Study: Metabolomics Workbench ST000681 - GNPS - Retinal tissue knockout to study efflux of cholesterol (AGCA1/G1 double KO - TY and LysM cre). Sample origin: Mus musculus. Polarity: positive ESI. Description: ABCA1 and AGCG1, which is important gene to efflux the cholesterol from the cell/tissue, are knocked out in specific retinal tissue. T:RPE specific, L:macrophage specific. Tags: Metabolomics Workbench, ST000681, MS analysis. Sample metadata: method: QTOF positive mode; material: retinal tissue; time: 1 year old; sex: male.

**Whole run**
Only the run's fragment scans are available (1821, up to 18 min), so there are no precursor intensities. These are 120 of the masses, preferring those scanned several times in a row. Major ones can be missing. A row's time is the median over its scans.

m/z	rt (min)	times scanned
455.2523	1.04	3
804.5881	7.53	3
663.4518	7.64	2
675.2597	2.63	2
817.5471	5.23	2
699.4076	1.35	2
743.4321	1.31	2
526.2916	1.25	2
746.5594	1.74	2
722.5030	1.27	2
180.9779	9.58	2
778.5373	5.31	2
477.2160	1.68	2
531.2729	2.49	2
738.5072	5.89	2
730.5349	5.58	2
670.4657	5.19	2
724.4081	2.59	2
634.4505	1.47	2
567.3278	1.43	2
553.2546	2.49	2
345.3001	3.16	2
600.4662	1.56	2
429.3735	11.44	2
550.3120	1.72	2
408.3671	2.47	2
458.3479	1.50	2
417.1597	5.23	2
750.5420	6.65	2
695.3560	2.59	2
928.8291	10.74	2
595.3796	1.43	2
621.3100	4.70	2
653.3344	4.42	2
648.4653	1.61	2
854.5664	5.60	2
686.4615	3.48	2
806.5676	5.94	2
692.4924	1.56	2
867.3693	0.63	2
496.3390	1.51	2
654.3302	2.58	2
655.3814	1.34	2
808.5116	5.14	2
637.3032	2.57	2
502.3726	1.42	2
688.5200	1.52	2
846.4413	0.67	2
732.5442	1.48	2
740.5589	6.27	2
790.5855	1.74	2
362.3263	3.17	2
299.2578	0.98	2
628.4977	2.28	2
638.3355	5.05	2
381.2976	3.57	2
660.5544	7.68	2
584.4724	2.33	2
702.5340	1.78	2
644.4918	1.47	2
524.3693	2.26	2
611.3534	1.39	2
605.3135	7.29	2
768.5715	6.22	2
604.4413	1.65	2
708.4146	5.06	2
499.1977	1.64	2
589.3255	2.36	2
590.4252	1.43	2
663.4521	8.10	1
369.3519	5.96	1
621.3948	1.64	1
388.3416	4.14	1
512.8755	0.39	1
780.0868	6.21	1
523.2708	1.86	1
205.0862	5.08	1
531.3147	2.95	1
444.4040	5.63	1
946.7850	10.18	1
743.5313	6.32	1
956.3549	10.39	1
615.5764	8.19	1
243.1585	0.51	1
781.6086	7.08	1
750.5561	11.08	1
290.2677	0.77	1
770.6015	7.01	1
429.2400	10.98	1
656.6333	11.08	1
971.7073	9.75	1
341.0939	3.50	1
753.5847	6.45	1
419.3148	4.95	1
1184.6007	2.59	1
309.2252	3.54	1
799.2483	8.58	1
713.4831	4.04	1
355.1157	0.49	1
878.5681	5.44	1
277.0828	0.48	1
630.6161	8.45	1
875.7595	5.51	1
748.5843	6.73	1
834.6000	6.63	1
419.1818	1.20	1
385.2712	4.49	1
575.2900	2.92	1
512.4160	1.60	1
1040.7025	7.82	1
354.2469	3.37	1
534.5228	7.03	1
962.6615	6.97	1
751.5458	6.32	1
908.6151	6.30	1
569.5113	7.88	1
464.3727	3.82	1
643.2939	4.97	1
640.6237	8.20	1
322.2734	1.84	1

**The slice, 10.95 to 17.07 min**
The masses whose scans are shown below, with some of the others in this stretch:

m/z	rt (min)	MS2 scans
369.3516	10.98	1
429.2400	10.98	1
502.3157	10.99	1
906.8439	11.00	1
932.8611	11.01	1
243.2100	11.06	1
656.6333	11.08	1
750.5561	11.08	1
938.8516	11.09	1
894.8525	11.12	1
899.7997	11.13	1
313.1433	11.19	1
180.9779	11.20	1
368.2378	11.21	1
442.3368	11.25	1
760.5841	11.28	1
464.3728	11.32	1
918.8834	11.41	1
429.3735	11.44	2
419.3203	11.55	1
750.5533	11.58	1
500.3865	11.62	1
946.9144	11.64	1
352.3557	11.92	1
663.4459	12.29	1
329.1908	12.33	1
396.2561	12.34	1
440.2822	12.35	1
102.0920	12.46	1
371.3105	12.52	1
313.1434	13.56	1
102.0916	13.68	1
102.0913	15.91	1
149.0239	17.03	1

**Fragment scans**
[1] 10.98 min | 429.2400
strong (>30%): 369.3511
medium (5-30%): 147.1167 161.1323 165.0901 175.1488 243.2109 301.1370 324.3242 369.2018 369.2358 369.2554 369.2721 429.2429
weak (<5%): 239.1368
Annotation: By mass alone: 161.1323 C12H17+, 147.1167 C11H15+. Formula: undetermined. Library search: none.

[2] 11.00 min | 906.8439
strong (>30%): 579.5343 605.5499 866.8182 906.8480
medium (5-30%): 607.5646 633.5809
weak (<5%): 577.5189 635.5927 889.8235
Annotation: Ion formula C57H112NO6+; adduct and structure open. Likely class: Glycerolipids.
Peak formulas, by exact mass:
- 906.8480: precursor
- 866.8182: C54H108NO6+
- 633.5809: C41H77O4+
- 607.5646: C39H75O4+
- 605.5499: C39H73O4+
- 579.5343: C37H71O4+
- 577.5189: C37H69O4+

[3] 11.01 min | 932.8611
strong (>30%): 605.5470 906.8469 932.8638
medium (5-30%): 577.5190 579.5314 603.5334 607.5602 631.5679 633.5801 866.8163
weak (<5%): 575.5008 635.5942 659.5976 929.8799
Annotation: Ion formula C59H114NO6+; adduct and structure open. Likely class: Glycerolipids.
Peak formulas, by exact mass:
- 932.8638: precursor
- 906.8469: C57H112NO6+
- 866.8163: C54H108NO6+
- 633.5801: C41H77O4+
- 631.5679: C41H75O4+
- 603.5334: C39H71O4+
- 577.5190: C37H69O4+

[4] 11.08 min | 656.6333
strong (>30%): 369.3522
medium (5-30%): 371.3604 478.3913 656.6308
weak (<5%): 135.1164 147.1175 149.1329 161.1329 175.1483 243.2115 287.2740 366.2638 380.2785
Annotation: CE 17:0, C44H78O2, [M+NH4]+; cholesteryl ester by its class-specific fragments. Branching and the place of the chain on the backbone are not determined.
Peak formulas, by exact mass:
- 656.6308: precursor
- 369.3522: C27H45+

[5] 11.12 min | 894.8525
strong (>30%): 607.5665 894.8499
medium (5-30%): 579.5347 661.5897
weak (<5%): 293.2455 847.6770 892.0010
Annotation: Likely formula C56H108O6 ([M+NH4]+, ion C56H112NO6+). Likely class: Glycerolipids.
Peak formulas, by exact mass:
- 894.8499: precursor
- 607.5665: C39H75O4+
- 579.5347: C37H71O4+

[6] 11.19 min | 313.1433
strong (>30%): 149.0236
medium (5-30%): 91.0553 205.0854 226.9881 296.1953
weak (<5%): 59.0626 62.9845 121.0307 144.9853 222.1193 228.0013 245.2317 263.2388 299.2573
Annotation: [M+H]+ of C19H20O4; probably Benzyl butyl phthalate, CCCCOC(=O)c1ccccc1C(=O)OCc1ccccc1 or a near isomer. Likely class: Benzene and substituted derivatives.
Peak formulas, by exact mass:
- 205.0854: C12H13O3+
- 149.0236: C8H5O3+
- 91.0553: C7H7+
Chance of each structure for C19H20O4 [M+H]+:
- 0.44 Benzyl butyl phthalate, CCCCOC(=O)c1ccccc1C(=O)OCc1ccccc1
- 0.56 something else

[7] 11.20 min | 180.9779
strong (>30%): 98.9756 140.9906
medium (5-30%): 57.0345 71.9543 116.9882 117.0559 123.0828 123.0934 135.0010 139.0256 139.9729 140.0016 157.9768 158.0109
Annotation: Formula: undetermined. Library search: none.

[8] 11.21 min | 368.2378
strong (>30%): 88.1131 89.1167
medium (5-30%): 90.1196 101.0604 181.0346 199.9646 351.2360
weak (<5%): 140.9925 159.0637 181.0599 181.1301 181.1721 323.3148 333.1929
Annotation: By mass alone: 101.0604 C5H9O2+, 88.1131 C5H14N+. Formula: undetermined. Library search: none.

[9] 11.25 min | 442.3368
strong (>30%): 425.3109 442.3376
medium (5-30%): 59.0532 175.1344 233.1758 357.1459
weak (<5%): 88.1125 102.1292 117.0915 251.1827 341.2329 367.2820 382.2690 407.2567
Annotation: [M+NH4]+ of C21H44O8; probably PPG (7), CC(O)COC(C)COC(C)COC(C)COC(C)COC(C)COC(C)CO or a near isomer. Likely class: Organooxygen compounds.
Peak formulas, by exact mass:
- 442.3376: precursor
- 425.3109: C21H45O8+
- 233.1758: C12H25O4+
- 175.1344: C9H19O3+
- 117.0915: C6H13O2+
Chance of each structure for C21H44O8 [M+NH4]+:
- 0.20 PPG (7), CC(O)COC(C)COC(C)COC(C)COC(C)COC(C)COC(C)CO
- 0.07 CC(O)COCC(C)OCC(C)OCC(C)OCC(C)OCC(C)OCC(C)O
- 0.06 OCCCOCCCOCCCOCCCOCCCOCCCOCCCO
- 0.67 something else

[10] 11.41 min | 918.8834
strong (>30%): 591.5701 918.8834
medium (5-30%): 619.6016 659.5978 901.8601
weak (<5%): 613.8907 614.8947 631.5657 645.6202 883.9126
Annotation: Likely formula C59H112O5 ([M+NH4]+, ion C59H116NO5+). Likely class: Glycerolipids.
Peak formulas, by exact mass:
- 918.8834: precursor
- 901.8601: C59H113O5+
- 619.6016: C41H79O3+
- 591.5701: C39H75O3+

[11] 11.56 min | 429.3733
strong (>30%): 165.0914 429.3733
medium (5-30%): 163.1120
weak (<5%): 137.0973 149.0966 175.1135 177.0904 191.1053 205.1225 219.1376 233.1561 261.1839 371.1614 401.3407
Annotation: Ion formula C29H49O2+; adduct and structure open. Likely class: Prenol lipids.
Peak formulas, by exact mass:
- 429.3733: precursor
- 401.3407: C27H45O2+
- 219.1376: C14H19O2+
- 205.1225: C13H17O2+
- 165.0914: C10H13O2+
- 163.1120: C11H15O+
- 149.0966: C10H13O+
- 137.0973: C9H13O+
Chance of each structure:
- 0.12 Cc1c(C)c2c(c(C)c1O)C=CC(C)(CCCC(C)CCCC(C)CCCC(C)C)O2 as [M+H]+
- 0.09 Tocopherylquinone, CC1=C(C)C(=O)C(CCC(C)(O)CCCC(C)CCCC(C)CCCC(C)C)=C(C)C1=O as [M+H-H2O]+
- 0.04 Cc1c(C)c2c(c(C)c1O)CCC(C)(CCCC(C)CCCC(C)CCCC(C)(C)O)O2 as [M+H-H2O]+
- 0.03 13-hydroxy-alpha-tocopherol, Cc1c(C)c2c(c(C)c1O)CCC(C)(CCCC(C)CCCC(C)CCCC(C)CO)O2 as [M+H-H2O]+
- 0.72 something else

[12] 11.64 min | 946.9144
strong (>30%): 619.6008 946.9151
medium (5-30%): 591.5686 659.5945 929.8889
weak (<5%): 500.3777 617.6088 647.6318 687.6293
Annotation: Likely formula C61H116O5 ([M+NH4]+, ion C61H120NO5+). Likely class: Glycerolipids.
Peak formulas, by exact mass:
- 946.9151: precursor
- 929.8889: C61H117O5+
- 619.6008: C41H79O3+

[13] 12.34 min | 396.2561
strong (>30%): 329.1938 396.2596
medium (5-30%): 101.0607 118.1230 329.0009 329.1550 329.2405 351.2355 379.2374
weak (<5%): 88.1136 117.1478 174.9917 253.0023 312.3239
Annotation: Formula candidates: C22H38NO3S+, score 0.51. If right, neutral C22H37NO3S, [M+H]+. Under C22H38NO3S+: fragment formulas: 351.2355 C21H35O2S+, 329.1938 C21H29OS+, 118.1230 C6H16NO+, 101.0607 C5H9O2+. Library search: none.

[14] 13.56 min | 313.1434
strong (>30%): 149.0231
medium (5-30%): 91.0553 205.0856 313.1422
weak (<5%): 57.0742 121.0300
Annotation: [M+H]+ of C19H20O4; probably Benzyl butyl phthalate, CCCCOC(=O)c1ccccc1C(=O)OCc1ccccc1 or a near isomer. Likely class: Benzene and substituted derivatives.
Peak formulas, by exact mass:
- 313.1422: precursor
- 205.0856: C12H13O3+
- 149.0231: C8H5O3+
- 91.0553: C7H7+
Chance of each structure for C19H20O4 [M+H]+:
- 0.45 Benzyl butyl phthalate, CCCCOC(=O)c1ccccc1C(=O)OCc1ccccc1
- 0.55 something else

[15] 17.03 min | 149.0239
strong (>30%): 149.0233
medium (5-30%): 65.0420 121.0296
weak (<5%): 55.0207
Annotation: Tentative composition C8H5O3+.
Peak formulas, by exact mass:
- 149.0233: precursor
- 121.0296: C7H5O2+

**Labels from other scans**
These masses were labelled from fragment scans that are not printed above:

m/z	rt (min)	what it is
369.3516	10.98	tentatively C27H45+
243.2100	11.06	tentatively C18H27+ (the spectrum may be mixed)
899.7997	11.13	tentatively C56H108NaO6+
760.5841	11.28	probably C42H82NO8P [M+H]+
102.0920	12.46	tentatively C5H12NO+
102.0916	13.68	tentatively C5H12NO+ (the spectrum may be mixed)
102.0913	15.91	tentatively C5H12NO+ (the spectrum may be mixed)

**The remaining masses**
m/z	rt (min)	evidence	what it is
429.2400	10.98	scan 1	unknown
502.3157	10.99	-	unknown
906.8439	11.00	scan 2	C57H112NO6+
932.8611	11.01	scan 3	C59H114NO6+
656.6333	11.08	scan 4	CE 17:0, C44H78O2 [M+NH4]+
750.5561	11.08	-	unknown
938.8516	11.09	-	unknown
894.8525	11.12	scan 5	probably C56H108O6 [M+NH4]+
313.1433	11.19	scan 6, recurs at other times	likely Benzyl butyl phthalate or an isomer, C19H20O4 [M+H]+, usually a lab contaminant (perhaps background, or a peak's tail)
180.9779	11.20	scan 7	unknown
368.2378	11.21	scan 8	unknown
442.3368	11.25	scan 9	likely PPG (7) or an isomer, C21H44O8 [M+NH4]+, usually a lab contaminant
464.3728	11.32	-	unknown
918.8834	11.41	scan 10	probably C59H112O5 [M+NH4]+
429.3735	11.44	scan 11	C29H49O2+
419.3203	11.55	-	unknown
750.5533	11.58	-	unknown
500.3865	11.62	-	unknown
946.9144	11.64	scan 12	probably C61H116O5 [M+NH4]+
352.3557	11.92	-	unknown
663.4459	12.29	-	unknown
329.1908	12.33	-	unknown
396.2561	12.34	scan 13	unknown
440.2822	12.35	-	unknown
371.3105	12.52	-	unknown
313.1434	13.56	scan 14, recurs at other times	likely Benzyl butyl phthalate or an isomer, C19H20O4 [M+H]+, usually a lab contaminant (perhaps background, or a peak's tail)
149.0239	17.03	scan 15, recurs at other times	tentatively C8H5O3+ (perhaps background, or a peak's tail)